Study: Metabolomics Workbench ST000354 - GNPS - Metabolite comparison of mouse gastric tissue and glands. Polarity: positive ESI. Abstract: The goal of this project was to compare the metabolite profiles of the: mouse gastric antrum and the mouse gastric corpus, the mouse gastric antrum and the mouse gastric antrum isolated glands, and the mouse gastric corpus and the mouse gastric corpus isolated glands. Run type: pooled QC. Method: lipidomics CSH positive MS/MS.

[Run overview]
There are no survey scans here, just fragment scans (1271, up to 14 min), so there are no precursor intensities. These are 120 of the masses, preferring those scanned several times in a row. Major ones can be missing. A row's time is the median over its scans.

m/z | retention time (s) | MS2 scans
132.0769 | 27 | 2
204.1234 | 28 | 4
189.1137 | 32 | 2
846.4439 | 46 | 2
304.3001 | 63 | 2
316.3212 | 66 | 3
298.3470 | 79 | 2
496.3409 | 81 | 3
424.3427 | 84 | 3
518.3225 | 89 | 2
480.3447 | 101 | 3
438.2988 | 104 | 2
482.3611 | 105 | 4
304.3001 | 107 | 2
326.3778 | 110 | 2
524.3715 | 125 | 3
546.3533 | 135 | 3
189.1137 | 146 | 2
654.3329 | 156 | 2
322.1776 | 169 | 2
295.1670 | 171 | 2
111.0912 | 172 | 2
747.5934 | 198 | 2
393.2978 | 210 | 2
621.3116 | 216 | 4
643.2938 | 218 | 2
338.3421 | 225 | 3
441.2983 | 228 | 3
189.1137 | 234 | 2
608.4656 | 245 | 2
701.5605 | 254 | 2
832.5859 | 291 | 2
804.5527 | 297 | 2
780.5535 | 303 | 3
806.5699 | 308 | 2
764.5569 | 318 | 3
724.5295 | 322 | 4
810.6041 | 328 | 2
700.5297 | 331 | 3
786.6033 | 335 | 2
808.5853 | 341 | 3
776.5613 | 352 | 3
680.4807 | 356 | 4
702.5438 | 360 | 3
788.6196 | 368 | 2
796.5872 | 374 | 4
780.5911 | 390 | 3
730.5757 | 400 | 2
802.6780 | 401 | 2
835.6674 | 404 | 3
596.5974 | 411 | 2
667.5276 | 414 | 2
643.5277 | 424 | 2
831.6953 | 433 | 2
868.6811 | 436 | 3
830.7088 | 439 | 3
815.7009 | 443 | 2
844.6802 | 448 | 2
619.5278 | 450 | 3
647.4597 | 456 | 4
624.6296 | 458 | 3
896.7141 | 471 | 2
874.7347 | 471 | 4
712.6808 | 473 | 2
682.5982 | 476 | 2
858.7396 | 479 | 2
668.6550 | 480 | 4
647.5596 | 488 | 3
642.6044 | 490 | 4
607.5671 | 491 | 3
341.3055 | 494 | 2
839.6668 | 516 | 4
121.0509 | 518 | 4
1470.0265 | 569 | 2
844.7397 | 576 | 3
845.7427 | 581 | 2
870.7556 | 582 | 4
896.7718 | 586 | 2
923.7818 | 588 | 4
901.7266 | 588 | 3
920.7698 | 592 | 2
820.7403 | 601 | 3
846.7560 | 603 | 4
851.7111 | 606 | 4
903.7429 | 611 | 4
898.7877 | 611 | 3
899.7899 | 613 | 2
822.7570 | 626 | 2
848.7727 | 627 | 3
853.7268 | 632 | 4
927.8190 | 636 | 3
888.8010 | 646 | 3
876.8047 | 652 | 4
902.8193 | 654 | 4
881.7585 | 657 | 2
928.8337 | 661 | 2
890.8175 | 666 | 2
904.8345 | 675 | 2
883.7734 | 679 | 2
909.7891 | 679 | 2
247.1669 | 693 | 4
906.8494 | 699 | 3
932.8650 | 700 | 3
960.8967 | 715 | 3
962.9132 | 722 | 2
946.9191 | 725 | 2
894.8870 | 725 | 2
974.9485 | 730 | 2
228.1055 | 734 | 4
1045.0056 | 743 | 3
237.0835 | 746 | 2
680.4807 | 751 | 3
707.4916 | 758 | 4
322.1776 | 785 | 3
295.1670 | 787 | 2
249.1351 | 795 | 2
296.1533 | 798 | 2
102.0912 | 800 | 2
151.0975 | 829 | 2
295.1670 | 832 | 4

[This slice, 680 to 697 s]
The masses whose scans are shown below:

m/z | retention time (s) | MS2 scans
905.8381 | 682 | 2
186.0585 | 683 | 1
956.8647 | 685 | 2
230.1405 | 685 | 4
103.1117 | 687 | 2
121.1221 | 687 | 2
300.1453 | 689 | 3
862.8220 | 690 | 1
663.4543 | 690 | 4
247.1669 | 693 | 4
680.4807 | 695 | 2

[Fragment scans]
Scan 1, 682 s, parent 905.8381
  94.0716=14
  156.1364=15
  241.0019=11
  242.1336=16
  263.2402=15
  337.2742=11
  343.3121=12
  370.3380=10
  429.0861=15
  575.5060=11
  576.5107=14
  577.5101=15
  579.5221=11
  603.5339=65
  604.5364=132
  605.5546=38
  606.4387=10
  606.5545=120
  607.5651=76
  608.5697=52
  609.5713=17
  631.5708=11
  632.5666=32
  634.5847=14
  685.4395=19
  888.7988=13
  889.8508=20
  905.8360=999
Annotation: Ion formula C57H110NO6+; adduct and structure open. The selected precursor is its M+1 isotope peak.

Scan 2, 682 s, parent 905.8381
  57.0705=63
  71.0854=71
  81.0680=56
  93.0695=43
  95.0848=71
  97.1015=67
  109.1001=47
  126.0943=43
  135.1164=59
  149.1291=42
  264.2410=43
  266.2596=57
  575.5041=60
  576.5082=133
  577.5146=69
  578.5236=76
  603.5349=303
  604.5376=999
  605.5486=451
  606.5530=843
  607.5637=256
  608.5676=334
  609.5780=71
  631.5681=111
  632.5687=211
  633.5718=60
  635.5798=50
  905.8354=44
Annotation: Ion formula C57H110NO6+; adduct and structure open. The selected precursor is its M+1 isotope peak.

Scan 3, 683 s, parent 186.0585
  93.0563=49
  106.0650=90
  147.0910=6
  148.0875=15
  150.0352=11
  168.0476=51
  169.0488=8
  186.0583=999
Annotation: Likely formula C8H11NO2S ([M+H]+, ion C8H12NO2S+). Likely class: Pyridines and derivatives. This scan alone may not settle the call.

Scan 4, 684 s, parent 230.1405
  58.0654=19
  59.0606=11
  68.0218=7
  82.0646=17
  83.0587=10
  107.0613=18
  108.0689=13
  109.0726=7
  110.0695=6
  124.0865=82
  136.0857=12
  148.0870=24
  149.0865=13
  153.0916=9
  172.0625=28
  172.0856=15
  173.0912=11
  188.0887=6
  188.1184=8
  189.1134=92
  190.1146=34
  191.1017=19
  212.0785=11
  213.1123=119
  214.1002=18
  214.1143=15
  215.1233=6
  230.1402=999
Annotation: Peaks explained: 213.1123 C12H13N4+, 189.1134 C10H13N4+, 148.0870 C8H10N3+, 124.0865 C6H10N3+, 82.0646 C5H8N+, 58.0654 C3H8N+. Ion formula probably C12H16N5+.

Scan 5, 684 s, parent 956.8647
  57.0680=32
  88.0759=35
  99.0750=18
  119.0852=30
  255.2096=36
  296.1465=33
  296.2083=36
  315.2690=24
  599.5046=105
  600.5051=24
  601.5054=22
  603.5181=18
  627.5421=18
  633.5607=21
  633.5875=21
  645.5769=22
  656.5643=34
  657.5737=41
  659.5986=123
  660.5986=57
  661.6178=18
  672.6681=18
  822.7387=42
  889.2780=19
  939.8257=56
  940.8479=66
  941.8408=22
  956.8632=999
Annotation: Ion formula C61H114NO6+; adduct and structure open.

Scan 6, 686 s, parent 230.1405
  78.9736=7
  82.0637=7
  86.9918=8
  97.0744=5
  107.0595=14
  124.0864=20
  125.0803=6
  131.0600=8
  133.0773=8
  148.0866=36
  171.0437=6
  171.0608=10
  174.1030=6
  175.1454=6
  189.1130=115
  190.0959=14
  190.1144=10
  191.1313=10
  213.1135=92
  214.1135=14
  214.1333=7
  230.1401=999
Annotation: Assigned product ions: 213.1135 C12H13N4+, 189.1130 C10H13N4+. Ion formula probably C12H16N5+.

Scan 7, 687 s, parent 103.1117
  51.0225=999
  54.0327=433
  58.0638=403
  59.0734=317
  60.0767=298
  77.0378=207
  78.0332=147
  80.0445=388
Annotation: Ion formula probably C6H15O+. This scan alone may not settle the call. Much of the strong signal is not assigned to this ion.

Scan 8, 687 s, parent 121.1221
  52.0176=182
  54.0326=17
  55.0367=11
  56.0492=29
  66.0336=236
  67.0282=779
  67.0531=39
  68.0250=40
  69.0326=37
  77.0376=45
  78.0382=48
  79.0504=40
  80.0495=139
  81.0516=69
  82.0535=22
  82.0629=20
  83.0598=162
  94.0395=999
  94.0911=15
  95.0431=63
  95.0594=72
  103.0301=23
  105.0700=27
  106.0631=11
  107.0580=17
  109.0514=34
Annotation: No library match. No confident formula.

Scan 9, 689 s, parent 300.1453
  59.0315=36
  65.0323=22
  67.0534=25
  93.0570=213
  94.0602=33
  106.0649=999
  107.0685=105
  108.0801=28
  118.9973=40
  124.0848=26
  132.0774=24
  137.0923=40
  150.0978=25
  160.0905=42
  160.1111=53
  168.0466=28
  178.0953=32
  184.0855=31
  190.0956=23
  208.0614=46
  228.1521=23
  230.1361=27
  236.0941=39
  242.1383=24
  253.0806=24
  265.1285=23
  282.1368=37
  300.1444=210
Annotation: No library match. Candidate ion formulas, none certain: C14H22NO6+, score 0.71. If right, neutral C14H21NO6, [M+H]+. Assuming C14H22NO6+: assigned product ions: 160.1111 C11H14N+, 118.9973 C3H3O5+, 106.0649 C7H8N+.

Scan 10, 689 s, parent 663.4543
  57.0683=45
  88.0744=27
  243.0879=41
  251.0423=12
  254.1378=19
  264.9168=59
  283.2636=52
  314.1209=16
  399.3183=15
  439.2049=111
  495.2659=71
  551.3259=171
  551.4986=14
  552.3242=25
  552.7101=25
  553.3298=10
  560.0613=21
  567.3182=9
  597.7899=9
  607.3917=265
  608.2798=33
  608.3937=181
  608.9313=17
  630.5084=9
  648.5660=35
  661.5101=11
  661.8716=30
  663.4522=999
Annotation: Ion formula probably C42H64O4P+. Another ion of the same compound would help confirm this.

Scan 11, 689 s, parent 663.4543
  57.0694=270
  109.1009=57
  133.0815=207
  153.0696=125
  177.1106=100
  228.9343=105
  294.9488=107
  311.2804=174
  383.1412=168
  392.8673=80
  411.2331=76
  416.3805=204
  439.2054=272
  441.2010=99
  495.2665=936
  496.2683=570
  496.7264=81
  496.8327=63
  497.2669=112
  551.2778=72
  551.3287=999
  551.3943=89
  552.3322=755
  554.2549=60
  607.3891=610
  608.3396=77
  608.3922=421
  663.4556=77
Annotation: Fragments: 607.3891 C38H56O4P+, 551.3287 C34H48O4P+, 495.2665 C30H40O4P+, 383.1412 C22H24O4P+, 153.0696 C12H9+, 57.0694 C4H9+. Likely Tris(2,4-di-tert-butylphenyl)phosphate, CC(C)(C)c1ccc(OP(=O)(Oc2ccc(C(C)(C)C)cc2C(C)(C)C)Oc2ccc(C(C)(C)C)cc2C(C)(C)C)c(C(C)(C)C)c1 or a close isomer (C42H63O4P, [M+H]+). Likely class: Organic phosphoric acids and derivatives.
Structure candidates for C42H63O4P [M+H]+, most likely first:
Tris(2,4-di-tert-butylphenyl)phosphate, CC(C)(C)c1ccc(OP(=O)(Oc2ccc(C(C)(C)C)cc2C(C)(C)C)Oc2ccc(C(C)(C)C)cc2C(C)(C)C)c(C(C)(C)C)c1 (0.40)
none of these (0.60)

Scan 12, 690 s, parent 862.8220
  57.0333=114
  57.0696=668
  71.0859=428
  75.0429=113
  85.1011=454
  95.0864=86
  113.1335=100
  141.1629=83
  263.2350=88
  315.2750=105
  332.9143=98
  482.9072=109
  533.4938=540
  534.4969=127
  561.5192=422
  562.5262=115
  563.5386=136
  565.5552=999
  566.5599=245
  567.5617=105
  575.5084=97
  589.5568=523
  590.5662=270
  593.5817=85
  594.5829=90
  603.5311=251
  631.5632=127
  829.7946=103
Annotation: Assigned product ions: 565.5552 C37H73O3+, 563.5386 C37H71O3+, 533.4938 C35H65O3+, 85.1011 C6H13+, 71.0859 C5H11+, 57.0696 C4H9+. Ion formula probably C55H108NO5+.

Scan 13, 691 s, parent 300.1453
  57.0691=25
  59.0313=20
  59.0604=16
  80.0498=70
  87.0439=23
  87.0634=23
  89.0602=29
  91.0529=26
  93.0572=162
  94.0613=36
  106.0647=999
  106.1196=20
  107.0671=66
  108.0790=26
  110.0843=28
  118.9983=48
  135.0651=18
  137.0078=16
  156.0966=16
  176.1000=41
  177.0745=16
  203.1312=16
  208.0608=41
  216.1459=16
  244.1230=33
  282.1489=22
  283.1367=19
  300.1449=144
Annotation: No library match. Candidate ion formulas, none certain: C14H22NO6+, score 0.37. By mass alone: 106.0647 C7H8N+, 80.0498 C5H6N+.

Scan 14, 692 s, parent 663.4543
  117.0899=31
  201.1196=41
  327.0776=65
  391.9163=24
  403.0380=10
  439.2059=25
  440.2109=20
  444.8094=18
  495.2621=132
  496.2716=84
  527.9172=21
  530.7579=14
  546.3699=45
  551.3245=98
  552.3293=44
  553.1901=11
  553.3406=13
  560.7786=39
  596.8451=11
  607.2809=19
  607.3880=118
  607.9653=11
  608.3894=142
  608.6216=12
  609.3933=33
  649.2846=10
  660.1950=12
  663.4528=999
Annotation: Ion formula probably C42H64O4P+. Another ion of the same compound would help confirm this.

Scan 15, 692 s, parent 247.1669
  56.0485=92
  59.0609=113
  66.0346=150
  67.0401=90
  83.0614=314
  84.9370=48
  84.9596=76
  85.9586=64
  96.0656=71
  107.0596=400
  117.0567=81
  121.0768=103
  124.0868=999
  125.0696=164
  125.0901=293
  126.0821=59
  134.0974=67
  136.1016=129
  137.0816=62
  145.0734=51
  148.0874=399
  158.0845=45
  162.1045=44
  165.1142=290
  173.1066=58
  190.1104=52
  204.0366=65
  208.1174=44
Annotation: Peaks explained: 124.0868 C6H10N3+, 107.0596 C6H7N2+. Ion formula probably C12H19N6+.

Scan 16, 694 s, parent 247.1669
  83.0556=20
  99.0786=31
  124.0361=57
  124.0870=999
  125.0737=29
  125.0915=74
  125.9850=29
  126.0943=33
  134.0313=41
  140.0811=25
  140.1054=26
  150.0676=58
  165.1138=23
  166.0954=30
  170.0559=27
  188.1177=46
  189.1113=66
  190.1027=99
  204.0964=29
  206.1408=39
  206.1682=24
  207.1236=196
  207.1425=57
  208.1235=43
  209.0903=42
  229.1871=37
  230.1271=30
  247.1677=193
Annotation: Ion formula probably C12H19N6+. This scan alone may not settle the call.

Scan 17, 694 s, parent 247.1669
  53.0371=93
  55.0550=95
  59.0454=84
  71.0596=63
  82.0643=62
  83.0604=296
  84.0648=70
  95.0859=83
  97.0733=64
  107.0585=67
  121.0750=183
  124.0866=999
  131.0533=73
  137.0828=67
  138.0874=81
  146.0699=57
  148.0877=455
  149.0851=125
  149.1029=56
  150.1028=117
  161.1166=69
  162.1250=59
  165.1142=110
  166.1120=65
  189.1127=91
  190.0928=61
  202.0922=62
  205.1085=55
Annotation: Ion formula probably C12H19N6+. This scan alone may not settle the call.

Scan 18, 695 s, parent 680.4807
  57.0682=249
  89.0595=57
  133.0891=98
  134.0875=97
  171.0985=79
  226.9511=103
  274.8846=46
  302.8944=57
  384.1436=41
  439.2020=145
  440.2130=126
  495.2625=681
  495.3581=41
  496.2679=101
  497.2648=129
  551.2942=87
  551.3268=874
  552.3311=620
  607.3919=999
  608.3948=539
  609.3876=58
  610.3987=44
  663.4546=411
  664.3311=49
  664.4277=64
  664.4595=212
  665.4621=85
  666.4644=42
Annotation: Likely Tris(2,4-di-tert-butylphenyl)phosphate, CC(C)(C)c1ccc(OP(=O)(Oc2ccc(C(C)(C)C)cc2C(C)(C)C)Oc2ccc(C(C)(C)C)cc2C(C)(C)C)c(C(C)(C)C)c1 or a close isomer (C42H63O4P, [M+NH4]+). Likely class: Organic phosphoric acids and derivatives.
Structure candidates for C42H63O4P [M+NH4]+, most likely first:
Tris(2,4-di-tert-butylphenyl)phosphate, CC(C)(C)c1ccc(OP(=O)(Oc2ccc(C(C)(C)C)cc2C(C)(C)C)Oc2ccc(C(C)(C)C)cc2C(C)(C)C)c(C(C)(C)C)c1 (0.39)
none of these (0.61)

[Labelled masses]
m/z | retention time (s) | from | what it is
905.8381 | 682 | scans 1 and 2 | perhaps an isotope peak of C57H110NO6+
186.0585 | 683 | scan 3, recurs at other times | probably C8H11NO2S [M+H]+ (perhaps background, or a peak's tail)
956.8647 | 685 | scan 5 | probably C61H114NO6+
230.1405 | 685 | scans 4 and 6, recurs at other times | tentatively C12H16N5+ (perhaps background, or a peak's tail)
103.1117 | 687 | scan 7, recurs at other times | tentatively C6H15O+ (the spectrum may be mixed) (perhaps background, or a peak's tail)
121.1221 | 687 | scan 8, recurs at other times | unknown (perhaps background, or a peak's tail)
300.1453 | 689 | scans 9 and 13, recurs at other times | unknown (perhaps background, or a peak's tail)
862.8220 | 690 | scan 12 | tentatively C55H108NO5+
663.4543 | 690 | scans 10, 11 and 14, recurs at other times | likely Tris(2,4-di-tert-butylphenyl)phosphate or an isomer, C42H63O4P [M+H]+, usually a lab contaminant (perhaps background, or a peak's tail)
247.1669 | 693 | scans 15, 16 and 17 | tentatively C12H19N6+
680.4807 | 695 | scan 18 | likely Tris(2,4-di-tert-butylphenyl)phosphate or an isomer, C42H63O4P [M+NH4]+, usually a lab contaminant